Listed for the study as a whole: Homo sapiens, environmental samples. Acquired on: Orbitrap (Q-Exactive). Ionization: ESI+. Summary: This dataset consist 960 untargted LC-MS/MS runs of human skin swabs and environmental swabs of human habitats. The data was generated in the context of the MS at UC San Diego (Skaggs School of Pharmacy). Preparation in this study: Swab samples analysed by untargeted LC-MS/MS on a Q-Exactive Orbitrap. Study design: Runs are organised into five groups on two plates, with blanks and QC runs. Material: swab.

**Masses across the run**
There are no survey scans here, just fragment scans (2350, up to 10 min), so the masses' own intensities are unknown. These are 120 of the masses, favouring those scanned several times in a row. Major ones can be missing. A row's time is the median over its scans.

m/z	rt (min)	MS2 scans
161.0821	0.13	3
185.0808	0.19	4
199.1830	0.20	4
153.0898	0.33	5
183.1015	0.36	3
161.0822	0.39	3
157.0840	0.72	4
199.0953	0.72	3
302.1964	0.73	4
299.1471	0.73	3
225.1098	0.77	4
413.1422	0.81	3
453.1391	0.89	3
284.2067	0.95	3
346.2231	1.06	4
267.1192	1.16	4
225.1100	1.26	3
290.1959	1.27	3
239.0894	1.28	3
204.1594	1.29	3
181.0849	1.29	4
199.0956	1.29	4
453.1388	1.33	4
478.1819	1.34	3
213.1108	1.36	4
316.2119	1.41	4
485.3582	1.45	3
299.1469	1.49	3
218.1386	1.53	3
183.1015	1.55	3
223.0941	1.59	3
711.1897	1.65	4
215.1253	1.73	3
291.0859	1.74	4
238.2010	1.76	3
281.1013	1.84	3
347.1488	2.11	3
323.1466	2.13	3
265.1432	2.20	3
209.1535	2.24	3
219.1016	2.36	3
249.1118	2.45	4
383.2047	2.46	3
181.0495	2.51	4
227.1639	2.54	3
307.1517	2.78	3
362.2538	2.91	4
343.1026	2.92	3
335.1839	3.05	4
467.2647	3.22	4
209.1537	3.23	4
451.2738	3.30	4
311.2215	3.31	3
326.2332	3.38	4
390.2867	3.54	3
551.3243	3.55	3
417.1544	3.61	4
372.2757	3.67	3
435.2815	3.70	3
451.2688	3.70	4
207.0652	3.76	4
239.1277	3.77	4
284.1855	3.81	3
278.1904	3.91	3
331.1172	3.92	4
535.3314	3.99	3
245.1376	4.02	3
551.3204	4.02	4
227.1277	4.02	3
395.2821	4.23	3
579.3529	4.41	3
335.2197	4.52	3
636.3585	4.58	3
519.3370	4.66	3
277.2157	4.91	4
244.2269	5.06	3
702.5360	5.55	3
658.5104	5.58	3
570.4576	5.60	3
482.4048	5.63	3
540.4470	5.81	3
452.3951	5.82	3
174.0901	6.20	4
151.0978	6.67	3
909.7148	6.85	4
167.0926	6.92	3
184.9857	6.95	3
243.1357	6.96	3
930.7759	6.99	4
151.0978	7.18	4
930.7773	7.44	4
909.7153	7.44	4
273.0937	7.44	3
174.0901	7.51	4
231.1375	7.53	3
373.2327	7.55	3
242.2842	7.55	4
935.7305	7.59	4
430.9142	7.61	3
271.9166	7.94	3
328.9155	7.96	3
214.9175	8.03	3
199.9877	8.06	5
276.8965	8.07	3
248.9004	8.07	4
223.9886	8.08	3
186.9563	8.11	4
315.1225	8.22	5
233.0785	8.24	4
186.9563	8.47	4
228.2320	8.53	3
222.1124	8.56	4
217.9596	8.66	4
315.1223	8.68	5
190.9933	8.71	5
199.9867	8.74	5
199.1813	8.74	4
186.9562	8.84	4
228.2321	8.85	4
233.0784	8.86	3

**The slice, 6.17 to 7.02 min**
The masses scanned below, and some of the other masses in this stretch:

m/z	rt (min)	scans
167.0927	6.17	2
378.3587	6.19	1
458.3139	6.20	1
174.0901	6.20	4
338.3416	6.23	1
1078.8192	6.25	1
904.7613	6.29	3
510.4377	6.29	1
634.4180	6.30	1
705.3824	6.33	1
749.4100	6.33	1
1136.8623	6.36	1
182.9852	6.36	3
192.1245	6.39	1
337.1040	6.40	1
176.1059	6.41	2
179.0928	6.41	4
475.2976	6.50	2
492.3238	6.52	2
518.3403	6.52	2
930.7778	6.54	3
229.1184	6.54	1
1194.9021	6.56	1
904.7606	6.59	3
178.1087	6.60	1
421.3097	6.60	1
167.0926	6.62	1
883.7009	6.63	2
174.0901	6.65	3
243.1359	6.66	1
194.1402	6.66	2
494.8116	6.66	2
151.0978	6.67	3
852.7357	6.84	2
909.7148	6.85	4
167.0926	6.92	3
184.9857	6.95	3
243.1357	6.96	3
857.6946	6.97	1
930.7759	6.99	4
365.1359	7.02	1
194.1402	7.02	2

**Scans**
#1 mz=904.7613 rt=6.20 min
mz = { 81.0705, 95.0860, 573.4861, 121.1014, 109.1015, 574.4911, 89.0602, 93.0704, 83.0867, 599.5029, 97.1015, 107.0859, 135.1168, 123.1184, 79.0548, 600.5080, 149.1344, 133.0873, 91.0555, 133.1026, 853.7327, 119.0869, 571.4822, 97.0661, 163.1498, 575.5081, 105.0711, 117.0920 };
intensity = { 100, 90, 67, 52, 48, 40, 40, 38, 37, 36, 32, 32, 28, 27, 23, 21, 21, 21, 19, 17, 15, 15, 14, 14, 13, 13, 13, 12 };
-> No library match. Formula: undetermined. By mass alone: 135.1168 C10H15+, 109.1015 C8H13+, 107.0859 C8H11+, 97.1015 C7H13+, 95.0860 C7H11+, 93.0704 C7H9+, 89.0602 C4H9O2+, 81.0705 C6H9+, 79.0548 C6H7+.

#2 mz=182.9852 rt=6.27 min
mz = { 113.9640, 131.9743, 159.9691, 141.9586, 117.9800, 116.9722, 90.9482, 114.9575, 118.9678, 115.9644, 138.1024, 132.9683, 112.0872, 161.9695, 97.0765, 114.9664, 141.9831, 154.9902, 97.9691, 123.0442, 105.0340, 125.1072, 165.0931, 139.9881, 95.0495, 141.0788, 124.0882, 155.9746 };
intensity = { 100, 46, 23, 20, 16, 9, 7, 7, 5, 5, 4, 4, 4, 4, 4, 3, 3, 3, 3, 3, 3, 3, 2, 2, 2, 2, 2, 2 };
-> Reads as inorganic or metal-containing ion.

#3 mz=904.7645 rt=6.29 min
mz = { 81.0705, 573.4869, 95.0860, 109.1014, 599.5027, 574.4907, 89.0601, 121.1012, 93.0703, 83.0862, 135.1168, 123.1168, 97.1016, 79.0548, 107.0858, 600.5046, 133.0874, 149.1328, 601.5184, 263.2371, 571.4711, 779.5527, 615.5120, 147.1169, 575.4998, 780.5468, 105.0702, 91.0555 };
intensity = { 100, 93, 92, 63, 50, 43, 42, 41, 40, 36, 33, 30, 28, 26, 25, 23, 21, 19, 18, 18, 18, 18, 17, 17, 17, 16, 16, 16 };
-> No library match. Formula: undetermined. By mass alone: 149.1328 C11H17+, 147.1169 C11H15+, 135.1168 C10H15+, 123.1168 C9H15+, 109.1014 C8H13+, 107.0858 C8H11+, 105.0702 C8H9+, 97.1016 C7H13+, 95.0860 C7H11+, 93.0703 C7H9+, 89.0601 C4H9O2+, 83.0862 C6H11+, 81.0705 C6H9+, 79.0548 C6H7+.

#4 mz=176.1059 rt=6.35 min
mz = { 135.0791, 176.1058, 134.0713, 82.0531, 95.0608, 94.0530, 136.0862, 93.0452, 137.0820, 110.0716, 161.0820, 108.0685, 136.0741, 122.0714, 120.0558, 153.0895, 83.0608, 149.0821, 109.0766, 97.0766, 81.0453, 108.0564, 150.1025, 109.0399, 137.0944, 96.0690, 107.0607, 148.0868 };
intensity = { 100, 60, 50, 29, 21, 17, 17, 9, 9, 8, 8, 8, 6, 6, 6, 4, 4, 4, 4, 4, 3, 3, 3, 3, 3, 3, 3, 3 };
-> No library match. Formula: undetermined. By mass alone: 134.0713 C7H8N3+, 122.0714 C6H8N3+, 120.0558 C6H6N3+, 110.0716 C5H8N3+.

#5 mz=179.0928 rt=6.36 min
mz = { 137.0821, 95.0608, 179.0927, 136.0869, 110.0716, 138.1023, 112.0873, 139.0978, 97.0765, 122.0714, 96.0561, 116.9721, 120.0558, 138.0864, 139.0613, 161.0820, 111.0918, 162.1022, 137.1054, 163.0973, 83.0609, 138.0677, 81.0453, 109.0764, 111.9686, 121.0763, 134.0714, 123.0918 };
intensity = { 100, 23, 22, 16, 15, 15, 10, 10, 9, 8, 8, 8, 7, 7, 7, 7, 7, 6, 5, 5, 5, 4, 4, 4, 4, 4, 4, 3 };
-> Likely formula C8H10N4O ([M+H]+, ion C8H11N4O+).
Peaks: 81.0453 C4H5N2+ (loss of C4H6N2O); 83.0609 C4H7N2+ (loss of C4H4N2O); 95.0608 C5H7N2+ (loss of C3H4N2O); 96.0561 C4H6N3+ (loss of C4H5NO); 97.0765 C5H9N2+ (loss of C3H2N2O); 109.0764 C6H9N2+ (loss of C2H2N2O); 110.0716 C5H8N3+ (loss of C3H3NO); 111.0918 C6H11N2+ (loss of C2N2O); 112.0873 C5H10N3+ (loss of C3HNO); 120.0558 C6H6N3+ (loss of C2H5NO); 122.0714 C6H8N3+ (loss of C2H3NO); 136.0869 C7H10N3+ (loss of HNCO); 137.0821 C6H9N4+ (loss of C2H2O); 139.0613 C5H7N4O+ (loss of C3H4); 161.0820 C8H9N4+ (loss of H2O); 179.0927 C8H11N4O+ (precursor)

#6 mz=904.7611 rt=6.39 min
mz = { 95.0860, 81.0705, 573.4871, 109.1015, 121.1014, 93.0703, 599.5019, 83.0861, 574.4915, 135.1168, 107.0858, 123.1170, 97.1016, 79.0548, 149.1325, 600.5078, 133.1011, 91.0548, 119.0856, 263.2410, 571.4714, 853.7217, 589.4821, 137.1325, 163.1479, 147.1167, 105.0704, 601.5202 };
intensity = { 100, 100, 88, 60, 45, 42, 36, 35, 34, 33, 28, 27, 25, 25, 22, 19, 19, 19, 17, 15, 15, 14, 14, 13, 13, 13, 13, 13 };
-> Ion formula probably C53H103NNaO8+. This ion alone may not settle the call.
Peaks: 79.0548 C6H7+; 81.0705 C6H9+; 83.0861 C6H11+; 91.0548 C7H7+; 93.0703 C7H9+; 95.0860 C7H11+; 97.1016 C7H13+; 105.0704 C8H9+; 107.0858 C8H11+; 109.1015 C8H13+; 119.0856 C9H11+; 123.1170 C9H15+; 133.1011 C10H13+; 135.1168 C10H15+; 137.1325 C10H17+; 147.1167 C11H15+; 149.1325 C11H17+; 163.1479 C12H19+; 571.4714 C35H64NaO4+; 573.4871 C35H66NaO4+; 589.4821 C35H66NaO5+; 599.5019 C37H68NaO4+

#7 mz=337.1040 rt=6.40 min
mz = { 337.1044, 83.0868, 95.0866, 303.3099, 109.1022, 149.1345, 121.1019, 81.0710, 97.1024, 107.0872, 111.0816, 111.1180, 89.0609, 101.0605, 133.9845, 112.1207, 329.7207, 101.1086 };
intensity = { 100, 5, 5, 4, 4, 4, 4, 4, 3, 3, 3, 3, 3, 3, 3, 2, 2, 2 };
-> The ion is C18H18NaO5+. This ion alone may not settle the call.

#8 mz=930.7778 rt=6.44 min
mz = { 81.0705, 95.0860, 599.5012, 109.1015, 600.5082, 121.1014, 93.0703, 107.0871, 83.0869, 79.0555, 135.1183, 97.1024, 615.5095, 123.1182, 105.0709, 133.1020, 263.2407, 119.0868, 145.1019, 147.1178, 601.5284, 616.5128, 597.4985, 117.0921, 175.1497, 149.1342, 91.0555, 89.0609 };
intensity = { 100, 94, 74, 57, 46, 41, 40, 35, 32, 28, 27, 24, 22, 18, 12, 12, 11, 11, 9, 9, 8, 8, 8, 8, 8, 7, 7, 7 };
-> Ion formula probably C57H104NO8+.
Peaks: 81.0705 C6H9+; 93.0703 C7H9+; 95.0860 C7H11+; 105.0709 C8H9+; 109.1015 C8H13+; 117.0921 C6H13O2+; 133.1020 C10H13+; 145.1019 C11H13+; 147.1178 C11H15+

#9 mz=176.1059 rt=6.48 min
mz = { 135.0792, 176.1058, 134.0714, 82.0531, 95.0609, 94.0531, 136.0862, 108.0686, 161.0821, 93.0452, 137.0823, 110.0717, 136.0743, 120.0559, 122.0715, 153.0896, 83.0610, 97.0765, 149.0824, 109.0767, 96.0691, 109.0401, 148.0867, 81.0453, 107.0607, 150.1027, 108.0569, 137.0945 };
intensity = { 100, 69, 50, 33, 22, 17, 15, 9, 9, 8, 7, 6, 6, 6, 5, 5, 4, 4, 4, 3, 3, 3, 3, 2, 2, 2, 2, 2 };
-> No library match. Formula: undetermined. By mass alone: 161.0821 C8H9N4+, 137.0823 C6H9N4+, 134.0714 C7H8N3+, 122.0715 C6H8N3+, 120.0559 C6H6N3+, 110.0717 C5H8N3+.

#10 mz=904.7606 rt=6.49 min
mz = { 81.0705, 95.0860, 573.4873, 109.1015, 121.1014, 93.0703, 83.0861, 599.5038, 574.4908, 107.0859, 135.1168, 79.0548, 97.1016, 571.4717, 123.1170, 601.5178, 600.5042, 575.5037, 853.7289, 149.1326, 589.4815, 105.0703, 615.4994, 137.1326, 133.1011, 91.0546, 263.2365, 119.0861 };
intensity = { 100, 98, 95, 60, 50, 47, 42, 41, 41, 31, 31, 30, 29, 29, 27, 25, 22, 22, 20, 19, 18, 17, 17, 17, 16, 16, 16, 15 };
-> Ion formula probably C53H103NNaO8+. This ion alone may not settle the call.
Peaks: 79.0548 C6H7+; 81.0705 C6H9+; 83.0861 C6H11+; 91.0546 C7H7+; 93.0703 C7H9+; 95.0860 C7H11+; 97.1016 C7H13+; 105.0703 C8H9+; 107.0859 C8H11+; 109.1015 C8H13+; 119.0861 C9H11+; 123.1170 C9H15+; 133.1011 C10H13+; 135.1168 C10H15+; 137.1326 C10H17+; 149.1326 C11H17+; 263.2365 C18H31O+; 571.4717 C35H64NaO4+; 573.4873 C35H66NaO4+; 589.4815 C35H66NaO5+; 599.5038 C37H68NaO4+; 601.5178 C37H70NaO4+; 615.4994 C37H68NaO5+

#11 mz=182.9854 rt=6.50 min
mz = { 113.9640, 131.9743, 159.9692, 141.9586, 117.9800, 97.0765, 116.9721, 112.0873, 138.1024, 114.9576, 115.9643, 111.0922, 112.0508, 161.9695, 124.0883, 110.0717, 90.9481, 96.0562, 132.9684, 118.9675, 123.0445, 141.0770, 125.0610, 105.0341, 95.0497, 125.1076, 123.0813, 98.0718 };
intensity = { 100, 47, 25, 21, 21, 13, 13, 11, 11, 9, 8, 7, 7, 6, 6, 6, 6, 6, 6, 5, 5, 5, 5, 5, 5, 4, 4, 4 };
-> Reads as inorganic or metal-containing ion.

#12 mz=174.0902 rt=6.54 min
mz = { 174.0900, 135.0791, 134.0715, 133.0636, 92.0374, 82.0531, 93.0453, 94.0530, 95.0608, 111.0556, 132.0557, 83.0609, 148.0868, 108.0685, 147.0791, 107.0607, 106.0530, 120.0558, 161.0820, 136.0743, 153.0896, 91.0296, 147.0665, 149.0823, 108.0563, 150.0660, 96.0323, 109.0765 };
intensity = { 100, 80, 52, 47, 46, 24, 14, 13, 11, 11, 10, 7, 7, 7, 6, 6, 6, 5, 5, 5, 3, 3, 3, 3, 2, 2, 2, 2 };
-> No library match. Formula: undetermined. By mass alone: 134.0715 C7H8N3+, 132.0557 C7H6N3+, 120.0558 C6H6N3+, 107.0607 C6H7N2+.

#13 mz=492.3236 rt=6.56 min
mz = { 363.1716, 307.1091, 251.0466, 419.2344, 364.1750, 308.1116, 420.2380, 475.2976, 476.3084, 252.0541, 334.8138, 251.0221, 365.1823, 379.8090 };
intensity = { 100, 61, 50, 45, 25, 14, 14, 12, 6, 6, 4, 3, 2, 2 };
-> [M+NH4]+ of C28H43O4P; best candidate, uncertain: bis(2,4-ditert-butylphenyl) hydrogen phosphate, CC(C)(C)c1ccc(OP(=O)(O)Oc2ccc(C(C)(C)C)cc2C(C)(C)C)c(C(C)(C)C)c1. Class: Organic phosphoric acids and derivatives.
Ranked candidates for C28H43O4P [M+NH4]+: bis(2,4-ditert-butylphenyl) hydrogen phosphate, CC(C)(C)c1ccc(OP(=O)(O)Oc2ccc(C(C)(C)C)cc2C(C)(C)C)c(C(C)(C)C)c1 0.64; bis(2,6-ditert-butylphenyl) hydrogen phosphate, CC(C)(C)c1cccc(C(C)(C)C)c1OP(=O)(O)Oc1c(C(C)(C)C)cccc1C(C)(C)C 0.04; bis(3,5-ditert-butylphenyl) hydrogen phosphate, CC(C)(C)c1cc(OP(=O)(O)Oc2cc(C(C)(C)C)cc(C(C)(C)C)c2)cc(C(C)(C)C)c1 0.03; something else 0.29
Peaks: 251.0466 C12H12O4P+; 307.1091 C16H20O4P+; 363.1716 C20H28O4P+; 419.2344 C24H36O4P+ (loss of C4H11N); 475.2976 C28H44O4P+ (loss of NH3)

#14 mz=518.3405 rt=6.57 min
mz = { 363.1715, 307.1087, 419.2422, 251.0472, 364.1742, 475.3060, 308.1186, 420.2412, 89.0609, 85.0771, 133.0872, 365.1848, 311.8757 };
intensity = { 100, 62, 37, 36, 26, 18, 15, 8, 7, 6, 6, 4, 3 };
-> Ion formula probably C30H49NO4P+.
Peaks: 251.0472 C12H12O4P+; 307.1087 C16H20O4P+; 308.1186 C16H21O4P+•; 363.1715 C20H28O4P+

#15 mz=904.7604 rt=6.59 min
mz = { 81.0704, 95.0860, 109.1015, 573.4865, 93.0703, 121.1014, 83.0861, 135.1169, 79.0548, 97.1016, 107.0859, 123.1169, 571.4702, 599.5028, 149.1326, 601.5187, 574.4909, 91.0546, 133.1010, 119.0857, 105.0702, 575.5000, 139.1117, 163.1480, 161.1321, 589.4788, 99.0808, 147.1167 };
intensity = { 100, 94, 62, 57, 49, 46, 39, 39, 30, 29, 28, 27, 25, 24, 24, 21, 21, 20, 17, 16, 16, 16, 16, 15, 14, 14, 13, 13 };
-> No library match. Formula: undetermined. By mass alone: 163.1480 C12H19+, 161.1321 C12H17+, 149.1326 C11H17+, 147.1167 C11H15+, 139.1117 C9H15O+, 135.1169 C10H15+, 133.1010 C10H13+, 123.1169 C9H15+, 119.0857 C9H11+, 109.1015 C8H13+, 107.0859 C8H11+, 105.0702 C8H9+, 99.0808 C6H11O+, 97.1016 C7H13+, 95.0860 C7H11+, 93.0703 C7H9+, 91.0546 C7H7+, 83.0861 C6H11+, 81.0704 C6H9+, 79.0548 C6H7+.

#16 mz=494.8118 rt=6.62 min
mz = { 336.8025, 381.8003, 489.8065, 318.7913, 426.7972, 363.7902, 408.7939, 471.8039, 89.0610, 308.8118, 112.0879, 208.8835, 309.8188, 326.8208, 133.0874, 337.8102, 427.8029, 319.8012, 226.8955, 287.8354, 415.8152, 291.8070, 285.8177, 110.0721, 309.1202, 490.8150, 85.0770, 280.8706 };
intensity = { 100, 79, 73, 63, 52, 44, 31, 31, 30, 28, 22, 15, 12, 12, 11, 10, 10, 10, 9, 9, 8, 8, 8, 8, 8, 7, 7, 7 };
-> Reads as inorganic or metal-containing ion.

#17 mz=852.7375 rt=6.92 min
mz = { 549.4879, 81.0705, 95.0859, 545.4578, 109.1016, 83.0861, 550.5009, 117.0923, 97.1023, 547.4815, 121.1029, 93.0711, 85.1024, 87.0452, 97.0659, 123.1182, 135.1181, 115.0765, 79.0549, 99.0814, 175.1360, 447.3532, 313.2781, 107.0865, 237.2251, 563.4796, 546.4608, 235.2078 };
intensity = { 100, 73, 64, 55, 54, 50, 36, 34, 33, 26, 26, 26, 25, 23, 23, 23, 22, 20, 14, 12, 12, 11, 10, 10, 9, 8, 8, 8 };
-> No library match. Formula: undetermined. By mass alone: 109.1016 C8H13+, 95.0859 C7H11+, 83.0861 C6H11+, 81.0705 C6H9+, 79.0549 C6H7+.

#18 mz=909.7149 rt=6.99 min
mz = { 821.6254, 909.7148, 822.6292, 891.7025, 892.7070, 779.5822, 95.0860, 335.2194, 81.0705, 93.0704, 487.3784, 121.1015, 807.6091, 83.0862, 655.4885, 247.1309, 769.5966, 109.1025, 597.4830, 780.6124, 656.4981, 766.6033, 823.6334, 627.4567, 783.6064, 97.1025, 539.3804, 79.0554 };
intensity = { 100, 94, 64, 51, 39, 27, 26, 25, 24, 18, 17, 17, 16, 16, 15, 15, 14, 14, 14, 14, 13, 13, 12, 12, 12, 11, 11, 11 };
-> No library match. Formula: undetermined. By mass alone: 95.0860 C7H11+, 93.0704 C7H9+, 83.0862 C6H11+, 81.0705 C6H9+.

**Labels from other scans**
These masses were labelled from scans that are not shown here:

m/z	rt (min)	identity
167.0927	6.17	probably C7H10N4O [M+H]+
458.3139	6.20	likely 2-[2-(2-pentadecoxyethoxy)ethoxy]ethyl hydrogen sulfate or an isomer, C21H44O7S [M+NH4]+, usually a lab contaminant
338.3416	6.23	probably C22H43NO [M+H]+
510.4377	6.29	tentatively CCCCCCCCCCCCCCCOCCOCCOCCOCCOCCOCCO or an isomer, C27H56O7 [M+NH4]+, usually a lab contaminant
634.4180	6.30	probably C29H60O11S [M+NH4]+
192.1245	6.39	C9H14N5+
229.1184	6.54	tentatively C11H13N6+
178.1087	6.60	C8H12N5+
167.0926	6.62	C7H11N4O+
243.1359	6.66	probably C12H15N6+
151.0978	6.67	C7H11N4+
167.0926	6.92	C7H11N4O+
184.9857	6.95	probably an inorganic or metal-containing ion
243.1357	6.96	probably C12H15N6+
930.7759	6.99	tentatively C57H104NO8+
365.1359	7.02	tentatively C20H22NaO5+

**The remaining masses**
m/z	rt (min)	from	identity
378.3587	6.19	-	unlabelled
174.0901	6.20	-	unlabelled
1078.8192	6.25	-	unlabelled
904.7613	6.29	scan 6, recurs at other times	tentatively C53H103NNaO8+ (perhaps background, or a peak's tail)
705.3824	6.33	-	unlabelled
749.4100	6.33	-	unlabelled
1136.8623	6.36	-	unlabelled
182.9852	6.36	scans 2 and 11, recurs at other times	probably an inorganic or metal-containing ion (perhaps background, or a peak's tail)
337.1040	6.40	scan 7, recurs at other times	probably C18H18NaO5+ (perhaps background, or a peak's tail)
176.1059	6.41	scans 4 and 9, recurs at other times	unlabelled (perhaps background, or a peak's tail)
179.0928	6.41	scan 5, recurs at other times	probably C8H10N4O [M+H]+ (perhaps background, or a peak's tail)
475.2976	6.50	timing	probably [M+H]+ of the molecule that gives 492.3238 (C28H43O4P), usually a lab contaminant
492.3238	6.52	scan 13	tentatively bis(2,4-ditert-butylphenyl) hydrogen phosphate, C28H43O4P [M+NH4]+, usually a lab contaminant
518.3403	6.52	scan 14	tentatively C30H49NO4P+
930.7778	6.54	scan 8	tentatively C57H104NO8+
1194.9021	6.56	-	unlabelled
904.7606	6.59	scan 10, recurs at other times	tentatively C53H103NNaO8+ (perhaps background, or a peak's tail)
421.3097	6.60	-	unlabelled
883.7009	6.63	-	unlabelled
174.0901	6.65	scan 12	unlabelled
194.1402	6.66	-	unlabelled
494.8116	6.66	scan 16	probably an inorganic or metal-containing ion
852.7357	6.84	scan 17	unlabelled
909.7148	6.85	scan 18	unlabelled
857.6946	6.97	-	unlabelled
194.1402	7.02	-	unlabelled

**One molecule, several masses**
- At 6.52 min, 2 masses probably come from one molecule, tentatively bis(2,4-ditert-butylphenyl) hydrogen phosphate (C28H43O4P), usually a lab contaminant: 492.3238 [M+NH4]+ and 475.2976 [M+H]+.